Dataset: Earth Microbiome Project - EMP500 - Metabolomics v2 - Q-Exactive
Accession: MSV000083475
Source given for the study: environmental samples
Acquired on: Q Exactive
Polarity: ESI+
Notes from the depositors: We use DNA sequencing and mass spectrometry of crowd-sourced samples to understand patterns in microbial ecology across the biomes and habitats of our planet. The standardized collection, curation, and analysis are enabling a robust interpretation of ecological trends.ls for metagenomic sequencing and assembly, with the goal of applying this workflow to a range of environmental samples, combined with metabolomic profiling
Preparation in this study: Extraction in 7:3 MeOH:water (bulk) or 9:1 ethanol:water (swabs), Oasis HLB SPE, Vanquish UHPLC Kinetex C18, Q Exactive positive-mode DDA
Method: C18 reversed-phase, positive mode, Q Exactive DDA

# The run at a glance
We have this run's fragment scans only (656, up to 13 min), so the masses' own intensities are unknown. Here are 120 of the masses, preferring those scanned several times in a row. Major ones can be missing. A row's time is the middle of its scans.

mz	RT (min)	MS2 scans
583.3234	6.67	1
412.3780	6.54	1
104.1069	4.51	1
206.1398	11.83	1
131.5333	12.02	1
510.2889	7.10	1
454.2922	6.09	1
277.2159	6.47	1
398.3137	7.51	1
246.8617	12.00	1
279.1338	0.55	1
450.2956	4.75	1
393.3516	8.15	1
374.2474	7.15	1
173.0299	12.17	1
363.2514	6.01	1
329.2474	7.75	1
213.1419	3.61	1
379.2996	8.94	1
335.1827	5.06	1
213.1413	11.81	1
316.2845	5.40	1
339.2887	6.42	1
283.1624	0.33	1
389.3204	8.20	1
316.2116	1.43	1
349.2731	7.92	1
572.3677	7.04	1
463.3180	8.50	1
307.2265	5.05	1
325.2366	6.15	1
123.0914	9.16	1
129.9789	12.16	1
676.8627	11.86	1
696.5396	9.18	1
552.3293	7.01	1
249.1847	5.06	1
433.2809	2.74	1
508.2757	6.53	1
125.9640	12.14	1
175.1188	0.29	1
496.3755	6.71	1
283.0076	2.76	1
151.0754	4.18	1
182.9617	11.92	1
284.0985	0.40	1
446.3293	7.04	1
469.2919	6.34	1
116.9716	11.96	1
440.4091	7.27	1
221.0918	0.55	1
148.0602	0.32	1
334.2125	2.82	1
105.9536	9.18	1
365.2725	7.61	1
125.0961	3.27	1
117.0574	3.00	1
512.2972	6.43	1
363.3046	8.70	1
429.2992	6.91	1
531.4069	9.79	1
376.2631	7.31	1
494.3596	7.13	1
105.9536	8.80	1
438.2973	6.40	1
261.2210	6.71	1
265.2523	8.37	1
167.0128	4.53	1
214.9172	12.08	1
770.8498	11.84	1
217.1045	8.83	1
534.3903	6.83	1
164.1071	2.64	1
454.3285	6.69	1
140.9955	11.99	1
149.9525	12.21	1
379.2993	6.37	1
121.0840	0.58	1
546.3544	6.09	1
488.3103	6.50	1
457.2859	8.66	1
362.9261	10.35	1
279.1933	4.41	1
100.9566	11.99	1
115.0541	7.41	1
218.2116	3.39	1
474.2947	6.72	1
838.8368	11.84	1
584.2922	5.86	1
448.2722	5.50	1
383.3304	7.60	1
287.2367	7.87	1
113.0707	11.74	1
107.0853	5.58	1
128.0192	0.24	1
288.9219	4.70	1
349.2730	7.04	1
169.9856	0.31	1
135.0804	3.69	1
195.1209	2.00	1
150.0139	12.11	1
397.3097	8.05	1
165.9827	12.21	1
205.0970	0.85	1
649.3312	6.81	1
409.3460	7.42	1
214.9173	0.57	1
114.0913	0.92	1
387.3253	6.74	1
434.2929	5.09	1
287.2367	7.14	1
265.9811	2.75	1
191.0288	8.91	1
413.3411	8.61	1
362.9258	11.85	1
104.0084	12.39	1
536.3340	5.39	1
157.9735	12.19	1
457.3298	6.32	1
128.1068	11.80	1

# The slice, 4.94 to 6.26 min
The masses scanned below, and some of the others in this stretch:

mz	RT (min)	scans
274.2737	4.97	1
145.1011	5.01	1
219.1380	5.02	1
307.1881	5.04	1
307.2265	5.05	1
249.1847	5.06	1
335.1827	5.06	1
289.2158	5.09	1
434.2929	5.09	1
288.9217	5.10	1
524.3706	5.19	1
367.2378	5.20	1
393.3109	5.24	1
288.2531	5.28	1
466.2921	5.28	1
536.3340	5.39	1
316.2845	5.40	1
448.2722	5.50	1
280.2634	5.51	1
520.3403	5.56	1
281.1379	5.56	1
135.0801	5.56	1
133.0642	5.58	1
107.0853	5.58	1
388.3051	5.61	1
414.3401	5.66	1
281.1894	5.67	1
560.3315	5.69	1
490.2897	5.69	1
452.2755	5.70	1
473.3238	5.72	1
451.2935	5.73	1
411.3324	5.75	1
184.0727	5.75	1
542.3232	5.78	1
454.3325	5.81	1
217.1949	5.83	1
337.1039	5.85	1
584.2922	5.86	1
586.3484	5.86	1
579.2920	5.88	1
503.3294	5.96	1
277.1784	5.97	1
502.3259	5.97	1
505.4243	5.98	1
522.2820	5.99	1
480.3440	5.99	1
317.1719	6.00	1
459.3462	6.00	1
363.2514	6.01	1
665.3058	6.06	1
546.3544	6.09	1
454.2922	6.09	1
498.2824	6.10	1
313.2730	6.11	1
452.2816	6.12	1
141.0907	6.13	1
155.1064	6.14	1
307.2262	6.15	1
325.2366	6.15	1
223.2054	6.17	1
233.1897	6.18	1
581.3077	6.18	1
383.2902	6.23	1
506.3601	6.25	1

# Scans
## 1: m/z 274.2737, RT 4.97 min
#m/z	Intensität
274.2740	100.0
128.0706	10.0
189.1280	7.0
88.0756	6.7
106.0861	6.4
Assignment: Ion formula C16H36NO2+; adduct and structure open.

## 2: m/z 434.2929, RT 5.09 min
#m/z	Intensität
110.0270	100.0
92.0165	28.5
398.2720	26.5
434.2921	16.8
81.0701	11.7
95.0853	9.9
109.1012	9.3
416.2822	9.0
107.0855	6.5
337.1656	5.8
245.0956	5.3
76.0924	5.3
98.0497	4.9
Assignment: Ion formula C22H44NO5S+; adduct and structure open. Estimated probability 0.97. Class: Fatty Acyls.
Peak formulas, by exact mass: 434.2921 C22H44NO5S+ (precursor); 416.2822 C22H42NO4S+; 398.2720 C22H40NO3S+; 110.0270 C2H8NO2S+; 109.1012 C8H13+; 107.0855 C8H11+; 95.0853 C7H11+; 92.0165 C2H6NOS+; 81.0701 C6H9+

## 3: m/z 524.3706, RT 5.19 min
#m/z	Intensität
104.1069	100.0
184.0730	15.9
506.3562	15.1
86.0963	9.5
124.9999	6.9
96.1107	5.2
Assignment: Ion formula C26H55NO7P+; adduct and structure open. Estimated probability 1.00. Class: Glycerophospholipids.
Peak formulas, by exact mass: 184.0730 C5H15NO4P+; 124.9999 C2H6O4P+; 104.1069 C5H14NO+; 86.0963 C5H12N+

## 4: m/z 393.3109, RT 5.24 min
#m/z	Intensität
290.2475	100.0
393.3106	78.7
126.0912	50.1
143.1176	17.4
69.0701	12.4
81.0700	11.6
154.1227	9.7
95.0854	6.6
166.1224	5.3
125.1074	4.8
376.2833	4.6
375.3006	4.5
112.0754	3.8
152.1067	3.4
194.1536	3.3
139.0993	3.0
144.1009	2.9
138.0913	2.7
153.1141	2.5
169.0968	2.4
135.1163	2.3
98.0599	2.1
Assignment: Ion formula C23H41N2O3+; adduct and structure open. Estimated probability 0.97.
Peak formulas, by exact mass: 393.3106 C23H41N2O3+ (precursor); 376.2833 C23H38NO3+; 375.3006 C23H39N2O2+; 290.2475 C19H32NO+; 166.1224 C10H16NO+; 154.1227 C9H16NO+; 143.1176 C7H15N2O+; 126.0912 C7H12NO+; 125.1074 C7H13N2+; 95.0854 C7H11+; 81.0700 C6H9+; 69.0701 C5H9+

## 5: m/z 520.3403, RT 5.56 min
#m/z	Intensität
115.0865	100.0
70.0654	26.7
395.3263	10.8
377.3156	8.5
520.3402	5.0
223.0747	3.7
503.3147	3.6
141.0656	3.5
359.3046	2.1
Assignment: Formula only (level 4): C25H49N3O6S, [M+H]+.
Peak formulas, by exact mass: 520.3402 C25H50N3O6S+ (precursor); 395.3263 C23H43N2O3+; 377.3156 C23H41N2O2+; 115.0865 C5H11N2O+; 70.0654 C4H8N+

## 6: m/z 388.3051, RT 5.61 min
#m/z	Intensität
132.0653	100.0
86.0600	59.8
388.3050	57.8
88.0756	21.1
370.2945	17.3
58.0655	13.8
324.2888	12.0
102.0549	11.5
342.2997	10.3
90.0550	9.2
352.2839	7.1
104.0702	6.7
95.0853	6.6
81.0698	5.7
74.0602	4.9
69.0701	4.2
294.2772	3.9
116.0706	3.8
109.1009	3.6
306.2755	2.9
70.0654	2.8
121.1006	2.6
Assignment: C21H42NO5+; most likely C21H41NO5 as [M+H]+. No structure assigned. Estimated probability 0.84.
Peak formulas, by exact mass: 388.3050 C21H42NO5+ (precursor); 370.2945 C21H40NO4+; 352.2839 C21H38NO3+; 342.2997 C20H40NO3+; 324.2888 C20H38NO2+; 132.0653 C5H10NO3+; 104.0702 C4H10NO2+; 102.0549 C4H8NO2+; 95.0853 C7H11+; 90.0550 C3H8NO2+; 88.0756 C4H10NO+; 86.0600 C4H8NO+; 81.0698 C6H9+; 74.0602 C3H8NO+; 69.0701 C5H9+; 58.0655 C3H8N+

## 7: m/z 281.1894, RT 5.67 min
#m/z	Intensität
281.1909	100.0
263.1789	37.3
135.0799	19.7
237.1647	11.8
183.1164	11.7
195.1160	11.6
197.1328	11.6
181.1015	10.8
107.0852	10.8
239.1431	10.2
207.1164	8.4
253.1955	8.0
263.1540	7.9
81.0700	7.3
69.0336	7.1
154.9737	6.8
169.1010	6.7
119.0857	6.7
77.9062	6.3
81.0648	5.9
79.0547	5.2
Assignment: Ion formula C20H25O+; adduct and structure open. Estimated probability 0.99.
Peak formulas, by exact mass: 281.1909 C20H25O+ (precursor); 263.1789 C20H23+; 253.1955 C19H25+; 239.1431 C17H19O+; 207.1164 C16H15+; 197.1328 C15H17+; 195.1160 C15H15+; 183.1164 C14H15+; 181.1015 C14H13+; 169.1010 C13H13+; 135.0799 C9H11O+; 119.0857 C9H11+; 107.0852 C8H11+; 81.0700 C6H9+; 79.0547 C6H7+; 69.0336 C4H5O+

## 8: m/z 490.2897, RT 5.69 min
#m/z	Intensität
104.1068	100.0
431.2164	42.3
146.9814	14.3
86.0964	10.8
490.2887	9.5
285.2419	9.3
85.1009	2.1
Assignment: Lipid LPC 14:0 (C22H46NO7P, [M+Na]+), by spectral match.
Peak formulas, by exact mass: 490.2887 C22H46NNaO7P+ (precursor); 431.2164 C19H37NaO7P+; 285.2419 C17H33O3+; 146.9814 C2H5NaO4P+; 104.1068 C5H14NO+; 86.0964 C5H12N+

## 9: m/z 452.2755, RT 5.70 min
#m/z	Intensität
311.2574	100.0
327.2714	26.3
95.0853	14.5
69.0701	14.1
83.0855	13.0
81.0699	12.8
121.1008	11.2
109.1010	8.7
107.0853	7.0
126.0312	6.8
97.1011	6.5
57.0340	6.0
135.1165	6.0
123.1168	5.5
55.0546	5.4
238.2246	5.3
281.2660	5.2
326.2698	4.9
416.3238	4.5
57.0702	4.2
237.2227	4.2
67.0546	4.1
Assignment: LPE 16:1, C21H42NO7P, [M+H]+; lysophosphatidylethanolamine by its class-specific fragments.
Peak formulas, by exact mass: 311.2574 C19H35O3+; 135.1165 C10H15+; 126.0312 C2H9NO3P+; 123.1168 C9H15+; 121.1008 C9H13+; 109.1010 C8H13+; 107.0853 C8H11+; 97.1011 C7H13+; 95.0853 C7H11+; 83.0855 C6H11+; 81.0699 C6H9+; 69.0701 C5H9+; 67.0546 C5H7+; 57.0702 C4H9+; 57.0340 C3H5O+; 55.0546 C4H7+

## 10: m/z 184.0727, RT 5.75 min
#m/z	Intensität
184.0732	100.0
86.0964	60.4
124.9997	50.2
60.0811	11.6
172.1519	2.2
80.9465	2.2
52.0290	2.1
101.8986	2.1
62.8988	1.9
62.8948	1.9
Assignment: Ion formula C5H15NO4P+; adduct and structure open. Possibly formed in the source. Estimated probability 1.00.
Peak formulas, by exact mass: 184.0732 C5H15NO4P+ (precursor); 124.9997 C2H6O4P+; 86.0964 C5H12N+; 60.0811 C3H10N+

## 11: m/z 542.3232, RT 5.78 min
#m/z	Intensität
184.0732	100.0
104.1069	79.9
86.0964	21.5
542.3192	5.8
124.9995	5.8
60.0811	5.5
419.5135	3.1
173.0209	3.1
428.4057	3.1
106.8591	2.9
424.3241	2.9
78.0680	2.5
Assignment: Level 3: LPC 20:5 | C28H48NO7P | [M+H]+.
Peak formulas, by exact mass: 542.3192 C28H49NO7P+ (precursor); 184.0732 C5H15NO4P+; 124.9995 C2H6O4P+; 104.1069 C5H14NO+; 86.0964 C5H12N+; 60.0811 C3H10N+

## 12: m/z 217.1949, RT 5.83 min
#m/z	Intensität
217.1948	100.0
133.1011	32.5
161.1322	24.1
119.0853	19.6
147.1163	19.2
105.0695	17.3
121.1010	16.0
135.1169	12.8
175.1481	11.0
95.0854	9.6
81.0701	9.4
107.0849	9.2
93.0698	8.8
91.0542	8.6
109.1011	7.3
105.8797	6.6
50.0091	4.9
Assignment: Ion formula C16H25+; adduct and structure open. Estimated probability 1.00.
Peak formulas, by exact mass: 217.1948 C16H25+ (precursor); 175.1481 C13H19+; 161.1322 C12H17+; 147.1163 C11H15+; 135.1169 C10H15+; 133.1011 C10H13+; 121.1010 C9H13+; 119.0853 C9H11+; 109.1011 C8H13+; 107.0849 C8H11+; 105.0695 C8H9+; 95.0854 C7H11+; 93.0698 C7H9+; 91.0542 C7H7+; 81.0701 C6H9+

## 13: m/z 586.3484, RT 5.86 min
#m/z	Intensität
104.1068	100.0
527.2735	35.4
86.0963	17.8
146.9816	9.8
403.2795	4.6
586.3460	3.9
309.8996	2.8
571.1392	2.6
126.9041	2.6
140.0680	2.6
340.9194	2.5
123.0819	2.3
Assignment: C28H54NNaO8P+; most likely C28H54NO8P as [M+Na]+. No structure assigned. Estimated probability 0.99. Class: Glycerophospholipids.
Peak formulas, by exact mass: 586.3460 C28H54NNaO8P+ (precursor); 527.2735 C25H45NaO8P+; 146.9816 C2H5NaO4P+; 104.1068 C5H14NO+; 86.0963 C5H12N+

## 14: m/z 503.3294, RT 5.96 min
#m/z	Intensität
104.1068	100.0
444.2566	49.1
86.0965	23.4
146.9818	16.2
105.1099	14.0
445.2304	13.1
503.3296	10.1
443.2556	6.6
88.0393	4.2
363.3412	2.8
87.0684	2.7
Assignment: Probably LPC O-16:1, C24H50NO6P, as [M+Na]+. The selected precursor is its M+1 isotope peak. Estimated probability 0.78.

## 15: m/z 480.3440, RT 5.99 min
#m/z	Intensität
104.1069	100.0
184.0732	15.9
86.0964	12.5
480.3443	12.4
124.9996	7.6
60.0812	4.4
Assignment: Ion formula C24H51NO6P+; adduct and structure open. Estimated probability 1.00. Class: Glycerophospholipids.
Peak formulas, by exact mass: 480.3443 C24H51NO6P+ (precursor); 184.0732 C5H15NO4P+; 124.9996 C2H6O4P+; 104.1069 C5H14NO+; 86.0964 C5H12N+; 60.0812 C3H10N+

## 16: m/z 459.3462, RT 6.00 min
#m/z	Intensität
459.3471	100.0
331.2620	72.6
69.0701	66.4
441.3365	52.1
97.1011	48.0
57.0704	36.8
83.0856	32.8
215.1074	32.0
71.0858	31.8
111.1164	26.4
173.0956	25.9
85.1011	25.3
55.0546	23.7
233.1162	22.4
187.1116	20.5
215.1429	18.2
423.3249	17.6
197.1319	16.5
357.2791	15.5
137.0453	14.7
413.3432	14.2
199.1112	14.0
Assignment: Ion formula C29H47O4+; adduct and structure open. Estimated probability 0.98.
Peak formulas, by exact mass: 459.3471 C29H47O4+ (precursor); 441.3365 C29H45O3+; 423.3249 C29H43O2+; 357.2791 C24H37O2+; 331.2620 C22H35O2+; 233.1162 C14H17O3+; 215.1429 C15H19O+; 215.1074 C14H15O2+; 199.1112 C14H15O+; 197.1319 C15H17+; 187.1116 C13H15O+; 173.0956 C12H13O+; 111.1164 C8H15+; 97.1011 C7H13+; 85.1011 C6H13+; 83.0856 C6H11+; 71.0858 C5H11+; 69.0701 C5H9+; 57.0704 C4H9+; 55.0546 C4H7+

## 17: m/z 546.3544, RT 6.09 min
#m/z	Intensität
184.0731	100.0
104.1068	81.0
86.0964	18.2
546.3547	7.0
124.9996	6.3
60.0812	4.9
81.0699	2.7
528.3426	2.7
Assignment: Level 3: LPC 20:3 | C28H52NO7P | [M+H]+.
Peak formulas, by exact mass: 546.3547 C28H53NO7P+ (precursor); 184.0731 C5H15NO4P+; 124.9996 C2H6O4P+; 104.1068 C5H14NO+; 86.0964 C5H12N+; 60.0812 C3H10N+

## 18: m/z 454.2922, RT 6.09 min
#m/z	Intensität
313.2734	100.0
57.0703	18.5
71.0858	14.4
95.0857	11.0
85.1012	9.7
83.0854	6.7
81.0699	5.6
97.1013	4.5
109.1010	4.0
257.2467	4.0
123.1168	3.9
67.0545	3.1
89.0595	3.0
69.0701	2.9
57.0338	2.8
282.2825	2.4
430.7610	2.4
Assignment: LPE 16:0, C21H44NO7P, [M+H]+; lysophosphatidylethanolamine by its class-specific fragments.
Peak formulas, by exact mass: 313.2734 C19H37O3+; 97.1013 C7H13+; 95.0857 C7H11+; 85.1012 C6H13+; 83.0854 C6H11+; 81.0699 C6H9+; 71.0858 C5H11+; 57.0703 C4H9+

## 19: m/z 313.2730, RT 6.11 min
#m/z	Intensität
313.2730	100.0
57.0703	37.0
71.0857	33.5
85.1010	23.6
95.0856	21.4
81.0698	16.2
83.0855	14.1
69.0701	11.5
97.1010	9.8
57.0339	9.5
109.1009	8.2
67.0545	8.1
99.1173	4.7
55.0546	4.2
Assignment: Ion formula C19H37O3+; adduct and structure open. Estimated probability 1.00. Class: Glycerolipids. Possibly formed in the source.
Peak formulas, by exact mass: 313.2730 C19H37O3+ (precursor); 109.1009 C8H13+; 99.1173 C7H15+; 97.1010 C7H13+; 95.0856 C7H11+; 85.1010 C6H13+; 83.0855 C6H11+; 81.0698 C6H9+; 71.0857 C5H11+; 69.0701 C5H9+; 67.0545 C5H7+; 57.0703 C4H9+; 57.0339 C3H5O+; 55.0546 C4H7+

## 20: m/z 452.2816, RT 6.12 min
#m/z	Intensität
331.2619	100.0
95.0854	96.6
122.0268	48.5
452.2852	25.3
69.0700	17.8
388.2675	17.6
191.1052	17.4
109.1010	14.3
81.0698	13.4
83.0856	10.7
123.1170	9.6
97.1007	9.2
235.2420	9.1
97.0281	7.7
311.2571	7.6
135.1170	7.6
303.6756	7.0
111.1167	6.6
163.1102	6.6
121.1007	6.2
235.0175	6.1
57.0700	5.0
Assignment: Formula candidates: C25H42NO4S+ 0.72. If C25H42NO4S+: assigned ions: 388.2675 C24H38NOS+, 331.2619 C22H35O2+, 311.2571 C19H35O3+, 235.2420 C17H31+, 135.1170 C10H15+, 123.1170 C9H15+, 122.0268 C3H8NO2S+, 121.1007 C9H13+, 111.1167 C8H15+, 109.1010 C8H13+, 97.1007 C7H13+, 97.0281 C5H5O2+, 95.0854 C7H11+, 83.0856 C6H11+, 81.0698 C6H9+, 69.0700 C5H9+, 57.0700 C4H9+.

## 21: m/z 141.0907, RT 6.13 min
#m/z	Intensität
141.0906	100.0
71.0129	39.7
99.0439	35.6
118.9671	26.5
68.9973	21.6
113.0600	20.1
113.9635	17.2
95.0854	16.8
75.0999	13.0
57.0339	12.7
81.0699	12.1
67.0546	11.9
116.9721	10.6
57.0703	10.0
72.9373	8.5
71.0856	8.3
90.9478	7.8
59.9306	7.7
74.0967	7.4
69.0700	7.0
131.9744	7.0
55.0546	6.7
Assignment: C8H13O2+; most likely C8H12O2 as [M+H]+. No structure assigned. Estimated probability 0.91.
Peak formulas, by exact mass: 141.0906 C8H13O2+ (precursor); 113.0600 C6H9O2+; 99.0439 C5H7O2+; 95.0854 C7H11+; 81.0699 C6H9+; 71.0856 C5H11+; 71.0129 C3H3O2+; 69.0700 C5H9+; 68.9973 C3HO2+; 67.0546 C5H7+; 57.0703 C4H9+; 57.0339 C3H5O+; 55.0546 C4H7+

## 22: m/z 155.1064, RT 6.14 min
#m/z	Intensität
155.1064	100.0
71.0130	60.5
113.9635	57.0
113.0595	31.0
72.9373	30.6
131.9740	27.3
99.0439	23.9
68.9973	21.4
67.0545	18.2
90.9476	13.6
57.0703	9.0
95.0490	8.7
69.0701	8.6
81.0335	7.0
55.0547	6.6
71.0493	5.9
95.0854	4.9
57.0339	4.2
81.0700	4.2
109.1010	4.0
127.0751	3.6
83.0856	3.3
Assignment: C9H15O2+; most likely C9H14O2 as [M+H]+. No structure assigned. Estimated probability 0.94.
Peak formulas, by exact mass: 155.1064 C9H15O2+ (precursor); 127.0751 C7H11O2+; 113.0595 C6H9O2+; 109.1010 C8H13+; 99.0439 C5H7O2+; 95.0854 C7H11+; 95.0490 C6H7O+; 83.0856 C6H11+; 81.0700 C6H9+; 81.0335 C5H5O+; 71.0493 C4H7O+; 71.0130 C3H3O2+; 69.0701 C5H9+; 68.9973 C3HO2+; 67.0545 C5H7+; 57.0703 C4H9+; 57.0339 C3H5O+; 55.0547 C4H7+

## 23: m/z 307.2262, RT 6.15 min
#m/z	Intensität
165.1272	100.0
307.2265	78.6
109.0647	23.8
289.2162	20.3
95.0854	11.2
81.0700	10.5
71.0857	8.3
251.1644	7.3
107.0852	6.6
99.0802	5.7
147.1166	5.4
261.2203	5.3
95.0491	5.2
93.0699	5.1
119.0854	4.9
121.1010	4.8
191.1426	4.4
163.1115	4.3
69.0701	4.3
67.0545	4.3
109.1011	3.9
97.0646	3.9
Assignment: Ion formula C19H31O3+; adduct and structure open. Estimated probability 1.00.
Peak formulas, by exact mass: 307.2265 C19H31O3+ (precursor); 289.2162 C19H29O2+; 261.2203 C18H29O+; 251.1644 C15H23O3+; 191.1426 C13H19O+; 165.1272 C11H17O+; 163.1115 C11H15O+; 147.1166 C11H15+; 121.1010 C9H13+; 119.0854 C9H11+; 109.0647 C7H9O+; 107.0852 C8H11+; 99.0802 C6H11O+; 95.0854 C7H11+; 95.0491 C6H7O+; 93.0699 C7H9+; 81.0700 C6H9+; 71.0857 C5H11+; 69.0701 C5H9+; 67.0545 C5H7+

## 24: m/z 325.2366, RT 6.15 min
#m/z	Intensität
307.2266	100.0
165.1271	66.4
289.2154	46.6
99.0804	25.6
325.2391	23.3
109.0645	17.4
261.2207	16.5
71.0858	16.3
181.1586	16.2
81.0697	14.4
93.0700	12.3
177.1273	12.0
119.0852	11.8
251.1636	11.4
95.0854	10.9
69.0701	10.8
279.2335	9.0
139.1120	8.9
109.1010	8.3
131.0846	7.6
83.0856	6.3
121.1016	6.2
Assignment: C19H33O4+; most likely C19H32O4 as [M+H]+. No structure assigned. Estimated probability 0.93.
Peak formulas, by exact mass: 325.2391 C19H33O4+ (precursor); 307.2266 C19H31O3+; 289.2154 C19H29O2+; 261.2207 C18H29O+; 251.1636 C15H23O3+; 181.1586 C12H21O+; 177.1273 C12H17O+; 165.1271 C11H17O+; 139.1120 C9H15O+; 131.0846 C10H11+; 121.1016 C9H13+; 119.0852 C9H11+; 109.1010 C8H13+; 109.0645 C7H9O+; 99.0804 C6H11O+; 95.0854 C7H11+; 93.0700 C7H9+; 83.0856 C6H11+; 81.0697 C6H9+; 71.0858 C5H11+; 69.0701 C5H9+

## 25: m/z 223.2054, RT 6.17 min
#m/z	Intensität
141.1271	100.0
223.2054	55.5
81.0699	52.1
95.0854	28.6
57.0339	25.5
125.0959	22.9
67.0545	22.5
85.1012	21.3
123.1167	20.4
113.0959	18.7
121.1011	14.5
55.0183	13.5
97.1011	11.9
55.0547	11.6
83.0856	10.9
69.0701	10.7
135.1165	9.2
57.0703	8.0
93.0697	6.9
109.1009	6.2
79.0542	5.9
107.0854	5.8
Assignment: Ion formula C15H27O+; adduct and structure open. Estimated probability 1.00.
Peak formulas, by exact mass: 223.2054 C15H27O+ (precursor); 141.1271 C9H17O+; 135.1165 C10H15+; 125.0959 C8H13O+; 123.1167 C9H15+; 121.1011 C9H13+; 113.0959 C7H13O+; 109.1009 C8H13+; 107.0854 C8H11+; 97.1011 C7H13+; 95.0854 C7H11+; 93.0697 C7H9+; 85.1012 C6H13+; 83.0856 C6H11+; 81.0699 C6H9+; 79.0542 C6H7+; 69.0701 C5H9+; 67.0545 C5H7+; 57.0703 C4H9+; 57.0339 C3H5O+; 55.0547 C4H7+; 55.0183 C3H3O+

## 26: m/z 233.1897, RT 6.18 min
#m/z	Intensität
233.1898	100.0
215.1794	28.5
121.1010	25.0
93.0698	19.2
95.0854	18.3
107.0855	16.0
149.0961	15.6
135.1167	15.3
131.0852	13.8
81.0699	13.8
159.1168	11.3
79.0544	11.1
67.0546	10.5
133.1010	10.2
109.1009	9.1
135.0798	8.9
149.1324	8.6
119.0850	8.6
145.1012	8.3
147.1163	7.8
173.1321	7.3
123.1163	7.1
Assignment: Ion formula C16H25O+; adduct and structure open. Estimated probability 1.00.
Peak formulas, by exact mass: 233.1898 C16H25O+ (precursor); 215.1794 C16H23+; 173.1321 C13H17+; 159.1168 C12H15+; 149.1324 C11H17+; 149.0961 C10H13O+; 147.1163 C11H15+; 145.1012 C11H13+; 135.1167 C10H15+; 135.0798 C9H11O+; 133.1010 C10H13+; 131.0852 C10H11+; 123.1163 C9H15+; 121.1010 C9H13+; 119.0850 C9H11+; 109.1009 C8H13+; 107.0855 C8H11+; 95.0854 C7H11+; 93.0698 C7H9+; 81.0699 C6H9+; 79.0544 C6H7+; 67.0546 C5H7+

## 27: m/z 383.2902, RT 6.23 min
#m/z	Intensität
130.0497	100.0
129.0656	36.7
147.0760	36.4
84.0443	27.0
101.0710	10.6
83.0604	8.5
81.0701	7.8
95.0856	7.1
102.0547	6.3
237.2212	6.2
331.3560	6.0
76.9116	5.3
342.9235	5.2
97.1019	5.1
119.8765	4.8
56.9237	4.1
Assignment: Lipid FA 16:1 amide of glutamine (C21H38N2O4, [M+H]+), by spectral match. Belongs to N-acyl amide.
Peak formulas, by exact mass: 237.2212 C16H29O+; 147.0760 C5H11N2O3+; 130.0497 C5H8NO3+; 129.0656 C5H9N2O2+; 102.0547 C4H8NO2+; 101.0710 C4H9N2O+; 97.1019 C7H13+; 95.0856 C7H11+; 84.0443 C4H6NO+; 83.0604 C4H7N2+; 81.0701 C6H9+

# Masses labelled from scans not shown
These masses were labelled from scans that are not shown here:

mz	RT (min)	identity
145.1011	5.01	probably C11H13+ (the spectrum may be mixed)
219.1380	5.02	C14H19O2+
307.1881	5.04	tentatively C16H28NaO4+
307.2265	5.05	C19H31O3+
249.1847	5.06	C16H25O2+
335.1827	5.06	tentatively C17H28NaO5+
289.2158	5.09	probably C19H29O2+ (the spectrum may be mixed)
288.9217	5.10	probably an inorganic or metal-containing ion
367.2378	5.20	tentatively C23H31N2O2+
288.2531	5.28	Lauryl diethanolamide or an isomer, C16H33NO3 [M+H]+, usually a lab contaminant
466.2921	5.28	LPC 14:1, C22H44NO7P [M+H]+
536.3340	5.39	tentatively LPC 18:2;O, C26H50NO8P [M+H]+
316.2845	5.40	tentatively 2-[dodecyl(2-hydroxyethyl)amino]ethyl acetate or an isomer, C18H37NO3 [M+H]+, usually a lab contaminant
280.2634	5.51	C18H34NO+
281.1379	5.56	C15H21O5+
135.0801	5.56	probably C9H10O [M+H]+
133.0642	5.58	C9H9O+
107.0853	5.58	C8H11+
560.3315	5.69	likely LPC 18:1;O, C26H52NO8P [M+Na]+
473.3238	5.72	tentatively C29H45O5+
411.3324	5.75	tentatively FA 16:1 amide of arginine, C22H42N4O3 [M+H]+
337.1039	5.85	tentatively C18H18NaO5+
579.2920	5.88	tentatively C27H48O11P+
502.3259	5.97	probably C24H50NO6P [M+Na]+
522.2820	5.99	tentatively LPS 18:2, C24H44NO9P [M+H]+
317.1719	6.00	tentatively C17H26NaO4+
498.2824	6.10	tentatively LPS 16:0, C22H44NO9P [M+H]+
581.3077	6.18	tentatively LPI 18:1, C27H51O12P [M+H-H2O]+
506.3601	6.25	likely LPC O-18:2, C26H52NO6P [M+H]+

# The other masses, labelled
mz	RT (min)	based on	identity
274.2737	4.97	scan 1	probably C16H36NO2+
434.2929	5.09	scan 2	C22H44NO5S+
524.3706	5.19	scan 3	C26H55NO7P+
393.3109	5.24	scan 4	C23H41N2O3+
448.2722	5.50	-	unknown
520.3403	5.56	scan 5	probably C25H49N3O6S [M+H]+
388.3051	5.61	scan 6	probably C21H41NO5 [M+H]+
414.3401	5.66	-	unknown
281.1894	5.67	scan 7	C20H25O+
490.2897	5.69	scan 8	putatively LPC 14:0, C22H46NO7P [M+Na]+
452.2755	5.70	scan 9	LPE 16:1, C21H42NO7P [M+H]+
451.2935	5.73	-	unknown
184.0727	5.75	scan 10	C5H15NO4P+
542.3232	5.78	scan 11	LPC 20:5, C28H48NO7P [M+H]+
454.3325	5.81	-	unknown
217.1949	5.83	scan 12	C16H25+
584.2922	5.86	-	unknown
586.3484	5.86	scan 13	probably C28H54NO8P [M+Na]+
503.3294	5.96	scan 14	perhaps an isotope peak of C24H50NNaO6P+
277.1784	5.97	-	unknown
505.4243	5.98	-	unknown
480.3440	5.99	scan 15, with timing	probably [M+H]+ of the molecule that gives 502.3259 (C24H50NO6P)
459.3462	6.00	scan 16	C29H47O4+
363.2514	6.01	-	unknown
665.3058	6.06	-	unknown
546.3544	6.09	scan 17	LPC 20:3, C28H52NO7P [M+H]+
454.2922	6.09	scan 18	LPE 16:0, C21H44NO7P [M+H]+
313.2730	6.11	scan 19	C19H37O3+
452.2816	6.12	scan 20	unknown
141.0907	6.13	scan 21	probably C8H12O2 [M+H]+
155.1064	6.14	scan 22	probably C9H14O2 [M+H]+
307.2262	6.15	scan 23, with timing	probably [M+H-H2O]+ of the molecule that gives 325.2366 (C19H32O4)
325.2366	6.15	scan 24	probably C19H32O4 [M+H]+
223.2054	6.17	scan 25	C15H27O+
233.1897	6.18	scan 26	C16H25O+
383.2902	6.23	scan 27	putatively FA 16:1 amide of glutamine, C21H38N2O4 [M+H]+

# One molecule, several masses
- At 5.97 min, 2 masses probably come from one molecule, C24H50NO6P: 502.3259 [M+Na]+ and 480.3440 [M+H]+.
- At 6.15 min, 2 masses probably come from one molecule, C19H32O4: 325.2366 [M+H]+ and 307.2262 [M+H-H2O]+.